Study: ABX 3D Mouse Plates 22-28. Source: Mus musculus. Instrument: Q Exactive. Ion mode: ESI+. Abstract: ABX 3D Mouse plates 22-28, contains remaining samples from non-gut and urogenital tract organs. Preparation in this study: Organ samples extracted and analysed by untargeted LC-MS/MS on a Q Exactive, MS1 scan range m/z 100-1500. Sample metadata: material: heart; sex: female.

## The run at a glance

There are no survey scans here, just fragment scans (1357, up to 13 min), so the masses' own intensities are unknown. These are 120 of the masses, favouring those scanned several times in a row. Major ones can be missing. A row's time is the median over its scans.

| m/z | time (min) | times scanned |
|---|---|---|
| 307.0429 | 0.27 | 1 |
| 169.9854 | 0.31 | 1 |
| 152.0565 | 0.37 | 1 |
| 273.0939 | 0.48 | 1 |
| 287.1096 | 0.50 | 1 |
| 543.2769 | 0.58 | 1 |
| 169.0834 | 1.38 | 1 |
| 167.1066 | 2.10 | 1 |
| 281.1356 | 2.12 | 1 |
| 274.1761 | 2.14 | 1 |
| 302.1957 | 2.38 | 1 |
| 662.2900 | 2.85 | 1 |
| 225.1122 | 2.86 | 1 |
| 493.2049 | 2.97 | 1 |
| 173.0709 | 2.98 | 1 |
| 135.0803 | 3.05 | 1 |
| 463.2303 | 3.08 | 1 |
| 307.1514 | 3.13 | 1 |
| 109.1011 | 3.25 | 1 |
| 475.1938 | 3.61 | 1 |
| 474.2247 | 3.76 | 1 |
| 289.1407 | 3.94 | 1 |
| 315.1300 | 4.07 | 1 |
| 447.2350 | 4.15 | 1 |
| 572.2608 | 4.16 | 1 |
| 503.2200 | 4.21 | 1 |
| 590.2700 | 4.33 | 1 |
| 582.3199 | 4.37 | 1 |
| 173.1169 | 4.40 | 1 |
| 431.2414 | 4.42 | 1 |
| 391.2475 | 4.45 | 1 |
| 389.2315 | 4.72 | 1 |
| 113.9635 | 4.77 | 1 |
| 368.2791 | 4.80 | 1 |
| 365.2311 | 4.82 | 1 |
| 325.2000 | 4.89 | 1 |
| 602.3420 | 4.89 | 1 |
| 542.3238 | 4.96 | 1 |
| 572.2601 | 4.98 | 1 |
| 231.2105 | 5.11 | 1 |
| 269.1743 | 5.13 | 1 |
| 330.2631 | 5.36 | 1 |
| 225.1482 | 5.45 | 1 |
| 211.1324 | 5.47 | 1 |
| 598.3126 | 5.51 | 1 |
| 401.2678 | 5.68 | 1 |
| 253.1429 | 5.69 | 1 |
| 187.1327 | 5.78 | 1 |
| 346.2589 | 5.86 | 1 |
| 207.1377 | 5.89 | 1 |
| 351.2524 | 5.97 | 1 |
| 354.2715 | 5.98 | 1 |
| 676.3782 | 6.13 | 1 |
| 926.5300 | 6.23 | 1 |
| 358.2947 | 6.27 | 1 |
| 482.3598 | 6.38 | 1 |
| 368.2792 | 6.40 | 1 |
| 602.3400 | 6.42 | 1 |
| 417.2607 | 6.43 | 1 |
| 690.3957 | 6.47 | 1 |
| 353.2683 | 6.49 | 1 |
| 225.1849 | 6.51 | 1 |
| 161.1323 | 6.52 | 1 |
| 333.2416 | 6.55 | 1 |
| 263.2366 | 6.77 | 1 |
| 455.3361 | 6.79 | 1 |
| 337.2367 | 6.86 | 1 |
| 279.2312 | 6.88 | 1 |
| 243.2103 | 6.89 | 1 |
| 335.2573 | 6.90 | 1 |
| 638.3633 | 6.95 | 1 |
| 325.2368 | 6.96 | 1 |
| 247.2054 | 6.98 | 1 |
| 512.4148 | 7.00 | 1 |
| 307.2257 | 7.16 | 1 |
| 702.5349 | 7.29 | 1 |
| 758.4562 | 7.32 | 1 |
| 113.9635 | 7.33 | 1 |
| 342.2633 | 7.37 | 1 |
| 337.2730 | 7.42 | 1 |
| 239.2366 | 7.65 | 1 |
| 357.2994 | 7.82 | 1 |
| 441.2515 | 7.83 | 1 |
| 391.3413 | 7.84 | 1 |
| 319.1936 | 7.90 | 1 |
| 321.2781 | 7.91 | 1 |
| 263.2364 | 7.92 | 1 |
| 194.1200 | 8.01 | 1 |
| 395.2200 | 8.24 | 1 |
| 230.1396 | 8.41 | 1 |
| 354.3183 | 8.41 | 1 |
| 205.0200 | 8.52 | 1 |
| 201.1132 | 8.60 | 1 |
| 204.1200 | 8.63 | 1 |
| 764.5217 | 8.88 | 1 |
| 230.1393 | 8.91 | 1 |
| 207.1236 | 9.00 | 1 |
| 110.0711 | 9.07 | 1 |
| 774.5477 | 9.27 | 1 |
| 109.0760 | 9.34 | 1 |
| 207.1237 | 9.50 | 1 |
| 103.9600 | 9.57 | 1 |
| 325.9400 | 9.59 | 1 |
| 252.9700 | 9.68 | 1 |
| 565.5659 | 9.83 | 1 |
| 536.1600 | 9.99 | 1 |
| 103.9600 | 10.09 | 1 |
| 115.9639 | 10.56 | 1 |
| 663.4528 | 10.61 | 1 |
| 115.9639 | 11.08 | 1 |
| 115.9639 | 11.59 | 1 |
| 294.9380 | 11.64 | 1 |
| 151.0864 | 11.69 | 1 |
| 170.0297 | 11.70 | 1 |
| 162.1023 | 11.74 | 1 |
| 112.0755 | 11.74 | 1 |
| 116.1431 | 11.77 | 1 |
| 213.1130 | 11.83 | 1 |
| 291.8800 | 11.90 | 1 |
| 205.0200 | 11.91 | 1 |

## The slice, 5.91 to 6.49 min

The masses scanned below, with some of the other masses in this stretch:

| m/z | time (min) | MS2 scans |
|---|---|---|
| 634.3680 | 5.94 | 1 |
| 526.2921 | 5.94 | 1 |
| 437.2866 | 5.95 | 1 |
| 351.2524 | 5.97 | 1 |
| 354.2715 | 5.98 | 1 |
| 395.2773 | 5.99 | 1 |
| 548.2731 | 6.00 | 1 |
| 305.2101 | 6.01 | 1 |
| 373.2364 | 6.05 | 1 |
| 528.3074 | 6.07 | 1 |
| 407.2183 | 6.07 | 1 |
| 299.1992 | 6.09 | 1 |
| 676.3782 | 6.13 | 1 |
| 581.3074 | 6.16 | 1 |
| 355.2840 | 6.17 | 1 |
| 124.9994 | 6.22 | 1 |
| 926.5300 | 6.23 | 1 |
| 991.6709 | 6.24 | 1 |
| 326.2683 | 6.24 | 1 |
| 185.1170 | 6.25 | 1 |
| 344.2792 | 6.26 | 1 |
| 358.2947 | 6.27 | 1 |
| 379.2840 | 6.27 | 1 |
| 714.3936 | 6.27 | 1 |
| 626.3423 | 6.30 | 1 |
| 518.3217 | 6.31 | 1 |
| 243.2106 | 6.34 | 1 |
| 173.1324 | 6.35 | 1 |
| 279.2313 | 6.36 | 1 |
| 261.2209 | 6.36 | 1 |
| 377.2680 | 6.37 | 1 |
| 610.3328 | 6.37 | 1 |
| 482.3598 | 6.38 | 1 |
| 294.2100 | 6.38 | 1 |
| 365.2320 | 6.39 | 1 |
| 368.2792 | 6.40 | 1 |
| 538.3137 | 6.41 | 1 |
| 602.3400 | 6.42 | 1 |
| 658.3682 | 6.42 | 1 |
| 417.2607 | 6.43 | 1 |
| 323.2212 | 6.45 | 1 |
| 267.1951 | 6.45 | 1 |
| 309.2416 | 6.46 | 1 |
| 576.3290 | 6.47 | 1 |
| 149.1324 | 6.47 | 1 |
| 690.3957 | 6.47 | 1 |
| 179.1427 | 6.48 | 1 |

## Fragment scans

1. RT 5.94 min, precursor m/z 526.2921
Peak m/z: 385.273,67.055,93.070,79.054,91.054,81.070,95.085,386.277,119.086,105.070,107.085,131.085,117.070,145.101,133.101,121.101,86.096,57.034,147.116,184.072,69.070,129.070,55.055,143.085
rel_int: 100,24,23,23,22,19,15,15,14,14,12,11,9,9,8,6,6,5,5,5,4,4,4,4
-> The ion is C27H45NO7P+. Estimated probability 1.00. Likely class: Glycerophospholipids.
Annotated peaks:
  55.055 C4H7+
  57.034 C3H5O+
  67.055 C5H7+
  69.070 C5H9+
  79.054 C6H7+
  81.070 C6H9+
  86.096 C5H12N+
  91.054 C7H7+
  93.070 C7H9+
  95.085 C7H11+
  105.070 C8H9+
  107.085 C8H11+
  117.070 C9H9+
  119.086 C9H11+
  121.101 C9H13+
  129.070 C10H9+
  131.085 C10H11+
  133.101 C10H13+
  143.085 C11H11+
  145.101 C11H13+
  147.116 C11H15+
  184.072 C5H15NO4P+
  385.273 C25H37O3+ (loss of C2H8NO4P)

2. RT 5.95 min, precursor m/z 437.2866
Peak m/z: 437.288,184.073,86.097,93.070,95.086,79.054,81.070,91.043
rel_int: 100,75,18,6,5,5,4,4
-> Low-mass fragments fit 95.086 C7H11+, 93.070 C7H9+, 86.097 C5H12N+, 81.070 C6H9+, 79.054 C6H7+. No formula scored well. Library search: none.

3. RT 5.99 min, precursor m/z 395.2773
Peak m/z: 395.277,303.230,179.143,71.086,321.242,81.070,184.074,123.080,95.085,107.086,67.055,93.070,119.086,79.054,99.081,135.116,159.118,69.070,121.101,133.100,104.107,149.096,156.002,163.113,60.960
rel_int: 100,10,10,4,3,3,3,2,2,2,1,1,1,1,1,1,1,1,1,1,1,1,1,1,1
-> Low-mass fragments fit 149.096 C10H13O+, 135.116 C10H15+, 133.100 C10H13+, 123.080 C8H11O+, 121.101 C9H13+, 119.086 C9H11+, 107.086 C8H11+, 104.107 C5H14NO+, 99.081 C6H11O+, 95.085 C7H11+, 93.070 C7H9+, 81.070 C6H9+, 79.054 C6H7+, 71.086 C5H11+, 69.070 C5H9+, 67.055 C5H7+. Candidate ion formulas, none certain: C23H39O5+, score 0.23. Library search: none.

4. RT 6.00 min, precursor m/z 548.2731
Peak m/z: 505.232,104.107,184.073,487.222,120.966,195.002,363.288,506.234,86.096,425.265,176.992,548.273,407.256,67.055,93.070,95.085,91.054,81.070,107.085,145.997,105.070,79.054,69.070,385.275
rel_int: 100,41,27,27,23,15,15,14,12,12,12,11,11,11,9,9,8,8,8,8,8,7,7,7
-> The ion is C27H44NNaO7P+. Estimated probability 0.94. Likely class: Glycerophospholipids.
Annotated peaks:
  67.055 C5H7+
  69.070 C5H9+
  79.054 C6H7+
  81.070 C6H9+
  86.096 C5H12N+
  91.054 C7H7+
  93.070 C7H9+
  95.085 C7H11+
  104.107 C5H14NO+
  105.070 C8H9+
  107.085 C8H11+
  145.997 C2H6NNaO3P+
  176.992 C3H7NaO5P+
  195.002 C3H9NaO6P+
  363.288 C23H39O3+ (loss of C4H5NNaO4P)
  487.222 C25H37NaO6P+ (loss of C2H7NO)
  505.232 C25H39NaO7P+ (loss of C2H5N)
  548.273 C27H44NNaO7P+ precursor

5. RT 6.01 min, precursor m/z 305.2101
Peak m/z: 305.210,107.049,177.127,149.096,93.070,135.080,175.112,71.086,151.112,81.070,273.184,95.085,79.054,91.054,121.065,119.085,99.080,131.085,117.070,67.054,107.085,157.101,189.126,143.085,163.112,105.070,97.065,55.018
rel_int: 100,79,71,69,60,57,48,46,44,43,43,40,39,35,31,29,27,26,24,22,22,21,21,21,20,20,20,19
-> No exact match. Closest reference: FA 18:3;O2 ([M+H-H2O]+ 293.2111), shifted by +12.0000 (+C). Ion formula C19H29O3+. The link is tentative.
Annotated peaks:
  55.018 C3H3O+
  67.054 C5H7+
  71.086 C5H11+
  79.054 C6H7+
  81.070 C6H9+
  91.054 C7H7+
  93.070 C7H9+
  95.085 C7H11+
  97.065 C6H9O+
  99.080 C6H11O+
  105.070 C8H9+
  107.049 C7H7O+ (loss of C12H22O2)
  107.085 C8H11+ (loss of C11H18O3)
  117.070 C9H9+ (loss of C10H20O3)
  119.085 C9H11+ (loss of C10H18O3)
  121.065 C8H9O+ (loss of C11H20O2)
  131.085 C10H11+ (loss of C9H18O3)
  135.080 C9H11O+ (loss of C10H18O2)
  143.085 C11H11+ (loss of C8H18O3)
  149.096 C10H13O+ (loss of C9H16O2)
  157.101 C12H13+ (loss of C7H16O3)
  163.112 C11H15O+ (loss of C8H14O2)
  175.112 C12H15O+ (loss of C7H14O2)
  177.127 C12H17O+ (loss of C7H12O2)
  189.126 C13H17O+ (loss of C6H12O2)
  305.210 C19H29O3+ precursor

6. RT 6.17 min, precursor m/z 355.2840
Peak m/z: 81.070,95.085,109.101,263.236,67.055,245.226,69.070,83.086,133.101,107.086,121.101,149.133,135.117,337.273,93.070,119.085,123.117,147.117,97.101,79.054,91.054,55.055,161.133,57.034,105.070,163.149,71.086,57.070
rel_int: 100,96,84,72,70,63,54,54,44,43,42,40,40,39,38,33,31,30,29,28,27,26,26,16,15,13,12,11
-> Likely formula C21H38O4 ([M+H]+, ion C21H39O4+). Estimated probability 0.96.
Annotated peaks:
  55.055 C4H7+
  57.034 C3H5O+
  57.070 C4H9+
  67.055 C5H7+
  69.070 C5H9+
  71.086 C5H11+
  79.054 C6H7+
  81.070 C6H9+
  83.086 C6H11+
  91.054 C7H7+
  93.070 C7H9+
  95.085 C7H11+
  97.101 C7H13+
  105.070 C8H9+
  107.086 C8H11+
  109.101 C8H13+
  119.085 C9H11+
  121.101 C9H13+
  123.117 C9H15+
  133.101 C10H13+
  135.117 C10H15+
  147.117 C11H15+
  149.133 C11H17+
  161.133 C12H17+
  163.149 C12H19+ (loss of C9H20O4)
  245.226 C18H29+
  263.236 C18H31O+ (loss of C3H8O3)
  337.273 C21H37O3+ (loss of H2O)

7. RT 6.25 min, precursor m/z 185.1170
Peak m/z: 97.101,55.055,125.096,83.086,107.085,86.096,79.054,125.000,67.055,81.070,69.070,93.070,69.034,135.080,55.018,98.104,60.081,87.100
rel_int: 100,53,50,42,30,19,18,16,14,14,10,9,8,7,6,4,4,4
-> Precursor loses C2H4O2 to 125.096. Low-mass fragments fit 125.096 C8H13O+, 107.085 C8H11+, 97.101 C7H13+, 93.070 C7H9+, 83.086 C6H11+, 81.070 C6H9+, 79.054 C6H7+, 69.070 C5H9+, 69.034 C4H5O+, 67.055 C5H7+, 55.055 C4H7+, 55.018 C3H3O+. No formula scored well. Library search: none.

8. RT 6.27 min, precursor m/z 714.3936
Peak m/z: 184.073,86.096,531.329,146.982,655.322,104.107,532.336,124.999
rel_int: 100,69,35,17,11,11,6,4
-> The ion is C34H62NNaO11P+. Estimated probability 0.93. Likely class: Glycerophospholipids.
Annotated peaks:
  86.096 C5H12N+
  104.107 C5H14NO+
  146.982 C2H5NaO4P+
  532.336 C25H52NNaO7P+ (loss of C9H10O4)
  655.322 C31H53NaO11P+ (loss of C3H9N)

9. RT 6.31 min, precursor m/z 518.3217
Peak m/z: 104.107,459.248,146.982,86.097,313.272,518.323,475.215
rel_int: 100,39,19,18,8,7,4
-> Lipid LPC 16:0 (C24H50NO7P, [M+Na]+), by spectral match.
Annotated peaks:
  86.097 C5H12N+
  104.107 C5H14NO+
  146.982 C2H5NaO4P+
  459.248 C21H41NaO7P+ (loss of C3H9N)
  518.323 C24H50NNaO7P+ precursor

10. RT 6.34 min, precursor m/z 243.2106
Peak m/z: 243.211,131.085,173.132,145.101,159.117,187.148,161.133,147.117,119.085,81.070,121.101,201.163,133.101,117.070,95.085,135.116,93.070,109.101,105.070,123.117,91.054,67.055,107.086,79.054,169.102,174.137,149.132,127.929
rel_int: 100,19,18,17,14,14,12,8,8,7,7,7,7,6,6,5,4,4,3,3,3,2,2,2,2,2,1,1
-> The ion is C18H27+. Estimated probability 1.00.
Annotated peaks:
  67.055 C5H7+ (loss of C13H20)
  79.054 C6H7+ (loss of C12H20)
  81.070 C6H9+ (loss of C12H18)
  91.054 C7H7+ (loss of C11H20)
  93.070 C7H9+ (loss of C11H18)
  95.085 C7H11+ (loss of C11H16)
  105.070 C8H9+ (loss of C10H18)
  107.086 C8H11+ (loss of C10H16)
  109.101 C8H13+ (loss of C10H14)
  117.070 C9H9+ (loss of C9H18)
  119.085 C9H11+ (loss of C9H16)
  121.101 C9H13+ (loss of C9H14)
  123.117 C9H15+ (loss of C9H12)
  131.085 C10H11+ (loss of C8H16)
  133.101 C10H13+ (loss of C8H14)
  135.116 C10H15+ (loss of C8H12)
  145.101 C11H13+ (loss of C7H14)
  147.117 C11H15+ (loss of C7H12)
  149.132 C11H17+ (loss of C7H10)
  159.117 C12H15+ (loss of C6H12)
  161.133 C12H17+ (loss of C6H10)
  173.132 C13H17+ (loss of C5H10)
  187.148 C14H19+ (loss of C4H8)
  201.163 C15H21+ (loss of C3H6)
  243.211 C18H27+ precursor

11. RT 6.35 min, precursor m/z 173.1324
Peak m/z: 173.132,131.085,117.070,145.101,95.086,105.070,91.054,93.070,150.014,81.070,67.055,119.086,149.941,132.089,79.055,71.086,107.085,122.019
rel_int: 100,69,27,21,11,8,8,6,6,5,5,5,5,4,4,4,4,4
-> The ion is C13H17+. Estimated probability 0.99.
Annotated peaks:
  67.055 C5H7+ (loss of C8H10)
  71.086 C5H11+ (loss of C8H6)
  79.055 C6H7+ (loss of C7H10)
  81.070 C6H9+ (loss of C7H8)
  91.054 C7H7+ (loss of C6H10)
  93.070 C7H9+ (loss of C6H8)
  95.086 C7H11+ (loss of C6H6)
  105.070 C8H9+ (loss of C5H8)
  107.085 C8H11+ (loss of C5H6)
  117.070 C9H9+ (loss of C4H8)
  119.086 C9H11+ (loss of C4H6)
  131.085 C10H11+ (loss of C3H6)
  145.101 C11H13+ (loss of C2H4)
  173.132 C13H17+ precursor

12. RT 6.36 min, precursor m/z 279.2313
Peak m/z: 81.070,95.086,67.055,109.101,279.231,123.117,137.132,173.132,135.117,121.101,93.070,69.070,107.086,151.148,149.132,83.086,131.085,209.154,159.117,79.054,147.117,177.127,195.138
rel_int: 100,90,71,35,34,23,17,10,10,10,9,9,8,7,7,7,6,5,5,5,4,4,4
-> The ion is C18H31O2+. Estimated probability 1.00. Likely class: Fatty Acyls.
Annotated peaks:
  67.055 C5H7+
  69.070 C5H9+
  79.054 C6H7+
  81.070 C6H9+ (loss of C12H22O2)
  83.086 C6H11+ (loss of C12H20O2)
  93.070 C7H9+ (loss of C11H22O2)
  95.086 C7H11+ (loss of C11H20O2)
  107.086 C8H11+ (loss of C10H20O2)
  109.101 C8H13+ (loss of C10H18O2)
  121.101 C9H13+ (loss of C9H18O2)
  123.117 C9H15+ (loss of C9H16O2)
  131.085 C10H11+
  135.117 C10H15+ (loss of C8H16O2)
  137.132 C10H17+ (loss of C8H14O2)
  147.117 C11H15+ (loss of C7H16O2)
  149.132 C11H17+ (loss of C7H14O2)
  151.148 C11H19+ (loss of C7H12O2)
  177.127 C12H17O+ (loss of C6H14O)
  195.138 C12H19O2+ (loss of C6H12)
  209.154 C13H21O2+ (loss of C5H10)
  279.231 C18H31O2+ precursor

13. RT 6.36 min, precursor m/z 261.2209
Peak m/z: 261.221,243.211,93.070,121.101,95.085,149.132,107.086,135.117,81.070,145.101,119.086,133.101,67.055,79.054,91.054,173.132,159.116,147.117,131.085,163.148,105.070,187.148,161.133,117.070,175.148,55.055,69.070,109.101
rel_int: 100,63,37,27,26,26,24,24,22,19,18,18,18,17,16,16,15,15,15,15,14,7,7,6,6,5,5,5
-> The ion is C18H29O+. Estimated probability 1.00. Likely class: Fatty Acyls.
Annotated peaks:
  55.055 C4H7+
  67.055 C5H7+ (loss of C13H22O)
  69.070 C5H9+ (loss of C13H20O)
  79.054 C6H7+ (loss of C12H22O)
  81.070 C6H9+ (loss of C12H20O)
  91.054 C7H7+ (loss of C11H22O)
  93.070 C7H9+ (loss of C11H20O)
  95.085 C7H11+ (loss of C11H18O)
  105.070 C8H9+ (loss of C10H20O)
  107.086 C8H11+ (loss of C10H18O)
  109.101 C8H13+ (loss of C10H16O)
  117.070 C9H9+ (loss of C9H20O)
  119.086 C9H11+ (loss of C9H18O)
  121.101 C9H13+ (loss of C9H16O)
  131.085 C10H11+ (loss of C8H18O)
  133.101 C10H13+ (loss of C8H16O)
  135.117 C10H15+ (loss of C8H14O)
  145.101 C11H13+ (loss of C7H16O)
  147.117 C11H15+ (loss of C7H14O)
  149.132 C11H17+ (loss of C7H12O)
  159.116 C12H15+ (loss of C6H14O)
  161.133 C12H17+ (loss of C6H12O)
  163.148 C12H19+ (loss of C6H10O)
  173.132 C13H17+ (loss of C5H12O)
  175.148 C13H19+ (loss of C5H10O)
  187.148 C14H19+ (loss of C4H10O)
  243.211 C18H27+ (loss of H2O)
  261.221 C18H29O+ precursor

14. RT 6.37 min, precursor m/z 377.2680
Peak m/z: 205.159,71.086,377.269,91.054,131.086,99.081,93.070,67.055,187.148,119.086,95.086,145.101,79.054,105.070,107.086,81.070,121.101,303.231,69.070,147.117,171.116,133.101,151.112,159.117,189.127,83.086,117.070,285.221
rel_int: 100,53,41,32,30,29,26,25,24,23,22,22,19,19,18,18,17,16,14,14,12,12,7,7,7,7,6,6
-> The ion is C23H37O4+. Estimated probability 1.00.
Annotated peaks:
  67.055 C5H7+
  69.070 C5H9+
  71.086 C5H11+
  79.054 C6H7+
  81.070 C6H9+
  83.086 C6H11+
  91.054 C7H7+
  93.070 C7H9+
  95.086 C7H11+
  99.081 C6H11O+
  105.070 C8H9+
  107.086 C8H11+
  117.070 C9H9+
  119.086 C9H11+
  121.101 C9H13+
  131.086 C10H11+
  133.101 C10H13+
  145.101 C11H13+
  147.117 C11H15+
  151.112 C10H15O+
  159.117 C12H15+
  171.116 C13H15+
  187.148 C14H19+ (loss of C9H18O4)
  189.127 C13H17O+ (loss of C10H20O3)
  205.159 C14H21O+ (loss of C9H16O3)
  285.221 C20H29O+ (loss of C3H8O3)
  303.231 C20H31O2+ (loss of C3H6O2)
  377.269 C23H37O4+ precursor

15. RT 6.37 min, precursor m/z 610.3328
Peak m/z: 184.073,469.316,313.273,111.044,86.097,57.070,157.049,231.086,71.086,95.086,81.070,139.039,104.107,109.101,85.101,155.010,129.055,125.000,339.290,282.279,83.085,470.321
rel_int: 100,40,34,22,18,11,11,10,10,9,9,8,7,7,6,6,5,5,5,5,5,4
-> The ion is C28H53NO11P+. Estimated probability 0.95.
Annotated peaks:
  57.070 C4H9+
  71.086 C5H11+
  81.070 C6H9+
  83.085 C6H11+
  85.101 C6H13+
  86.097 C5H12N+
  95.086 C7H11+
  104.107 C5H14NO+
  109.101 C8H13+
  111.044 C6H7O2+
  125.000 C2H6O4P+
  129.055 C6H9O3+
  139.039 C7H7O3+
  155.010 C3H8O5P+
  157.049 C7H9O4+
  184.073 C5H15NO4P+
  231.086 C10H15O6+
  282.279 C18H36NO+
  313.273 C19H37O3+
  339.290 C21H39O3+
  469.316 C26H45O7+ (loss of C2H8NO4P)

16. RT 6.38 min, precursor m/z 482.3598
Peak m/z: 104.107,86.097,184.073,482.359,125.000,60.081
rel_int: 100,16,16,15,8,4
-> Lipid LPC O-16:0 (C24H52NO6P, [M+H]+), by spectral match. The spectrum gives chain length, not branching or attachment site.
Annotated peaks:
  60.081 C3H10N+
  86.097 C5H12N+
  104.107 C5H14NO+
  125.000 C2H6O4P+
  184.073 C5H15NO4P+
  482.359 C24H53NO6P+ precursor

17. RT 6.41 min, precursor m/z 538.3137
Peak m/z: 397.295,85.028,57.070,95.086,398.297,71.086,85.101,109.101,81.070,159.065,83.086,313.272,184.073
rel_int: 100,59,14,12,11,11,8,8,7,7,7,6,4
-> The ion is C25H49NO9P+. Estimated probability 0.95. Likely class: Glycerophospholipids.
Annotated peaks:
  57.070 C4H9+
  71.086 C5H11+
  81.070 C6H9+
  83.086 C6H11+
  85.028 C4H5O2+
  85.101 C6H13+
  95.086 C7H11+
  109.101 C8H13+
  159.065 C7H11O4+
  184.073 C5H15NO4P+
  397.295 C23H41O5+ (loss of C2H8NO4P)

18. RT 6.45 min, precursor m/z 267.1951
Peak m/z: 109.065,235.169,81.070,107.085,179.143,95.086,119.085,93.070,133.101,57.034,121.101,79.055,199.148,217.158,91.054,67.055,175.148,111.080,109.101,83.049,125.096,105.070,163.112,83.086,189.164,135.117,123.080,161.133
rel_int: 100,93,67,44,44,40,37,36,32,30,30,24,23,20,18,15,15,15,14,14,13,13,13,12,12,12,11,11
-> The ion is C16H27O3+. Estimated probability 0.99.
Annotated peaks:
  57.034 C3H5O+
  67.055 C5H7+
  79.055 C6H7+ (loss of C10H20O3)
  81.070 C6H9+ (loss of C10H18O3)
  83.049 C5H7O+ (loss of C11H20O2)
  83.086 C6H11+ (loss of C10H16O3)
  91.054 C7H7+ (loss of C9H20O3)
  93.070 C7H9+ (loss of C9H18O3)
  95.086 C7H11+ (loss of C9H16O3)
  105.070 C8H9+ (loss of C8H18O3)
  107.085 C8H11+ (loss of C8H16O3)
  109.065 C7H9O+ (loss of C9H18O2)
  109.101 C8H13+ (loss of C8H14O3)
  111.080 C7H11O+ (loss of C9H16O2)
  119.085 C9H11+ (loss of C7H16O3)
  121.101 C9H13+ (loss of C7H14O3)
  123.080 C8H11O+ (loss of C8H16O2)
  125.096 C8H13O+ (loss of C8H14O2)
  133.101 C10H13+ (loss of C6H14O3)
  135.117 C10H15+ (loss of C6H12O3)
  161.133 C12H17+ (loss of C4H10O3)
  163.112 C11H15O+ (loss of C5H12O2)
  175.148 C13H19+ (loss of C3H8O3)
  179.143 C12H19O+ (loss of C4H8O2)
  189.164 C14H21+ (loss of C2H6O3)
  199.148 C15H19+
  217.158 C15H21O+
  235.169 C15H23O2+ (loss of CH4O)

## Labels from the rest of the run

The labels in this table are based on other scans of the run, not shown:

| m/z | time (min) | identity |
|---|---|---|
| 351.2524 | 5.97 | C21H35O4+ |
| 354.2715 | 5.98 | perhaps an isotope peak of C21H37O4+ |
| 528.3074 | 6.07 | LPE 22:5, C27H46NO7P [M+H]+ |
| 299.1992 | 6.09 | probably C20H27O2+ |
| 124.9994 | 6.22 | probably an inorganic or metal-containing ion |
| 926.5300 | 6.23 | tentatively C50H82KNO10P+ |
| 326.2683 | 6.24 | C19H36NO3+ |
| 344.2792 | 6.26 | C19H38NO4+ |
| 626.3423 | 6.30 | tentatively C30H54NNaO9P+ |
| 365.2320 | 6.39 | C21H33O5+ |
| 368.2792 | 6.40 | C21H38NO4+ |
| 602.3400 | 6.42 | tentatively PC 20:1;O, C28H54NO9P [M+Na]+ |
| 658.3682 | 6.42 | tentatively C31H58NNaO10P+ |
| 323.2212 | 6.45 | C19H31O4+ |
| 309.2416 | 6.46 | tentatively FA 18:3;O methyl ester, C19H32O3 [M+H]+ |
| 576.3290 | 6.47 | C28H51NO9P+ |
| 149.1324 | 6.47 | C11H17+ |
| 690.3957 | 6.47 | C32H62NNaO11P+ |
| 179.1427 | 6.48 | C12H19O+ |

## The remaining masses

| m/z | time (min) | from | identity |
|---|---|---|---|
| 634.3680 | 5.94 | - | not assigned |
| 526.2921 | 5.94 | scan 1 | C27H45NO7P+ |
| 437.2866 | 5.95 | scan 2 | not assigned |
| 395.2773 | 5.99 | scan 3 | not assigned |
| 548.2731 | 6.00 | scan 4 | C27H44NNaO7P+ |
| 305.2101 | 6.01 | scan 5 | C19H29O3+ |
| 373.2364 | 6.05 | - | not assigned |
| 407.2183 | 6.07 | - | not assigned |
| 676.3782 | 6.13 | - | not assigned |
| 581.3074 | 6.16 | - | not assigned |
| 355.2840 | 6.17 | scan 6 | probably C21H38O4 [M+H]+ |
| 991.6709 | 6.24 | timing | probably [2M+H]+ of the molecule that gives 518.3217 (putatively LPC 16:0) |
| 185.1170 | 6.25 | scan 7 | not assigned |
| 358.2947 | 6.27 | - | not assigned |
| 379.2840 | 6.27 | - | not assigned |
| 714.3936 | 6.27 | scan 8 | C34H62NNaO11P+ |
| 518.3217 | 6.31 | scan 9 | putatively LPC 16:0, C24H50NO7P [M+Na]+ |
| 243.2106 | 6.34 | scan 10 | C18H27+ |
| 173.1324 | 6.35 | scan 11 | C13H17+ |
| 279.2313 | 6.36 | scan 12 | C18H31O2+ |
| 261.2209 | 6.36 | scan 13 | C18H29O+ |
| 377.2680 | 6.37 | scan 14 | C23H37O4+ |
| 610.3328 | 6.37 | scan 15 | C28H53NO11P+ |
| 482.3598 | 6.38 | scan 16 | putatively LPC O-16:0, C24H52NO6P [M+H]+ |
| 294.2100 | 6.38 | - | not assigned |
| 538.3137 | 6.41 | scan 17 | C25H49NO9P+ |
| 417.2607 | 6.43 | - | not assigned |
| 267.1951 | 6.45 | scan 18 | C16H27O3+ |

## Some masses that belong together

- At 6.31 min, 2 masses probably come from one molecule, putatively LPC 16:0 (C24H50NO7P): 518.3217 [M+Na]+ and 991.6709 [2M+H]+.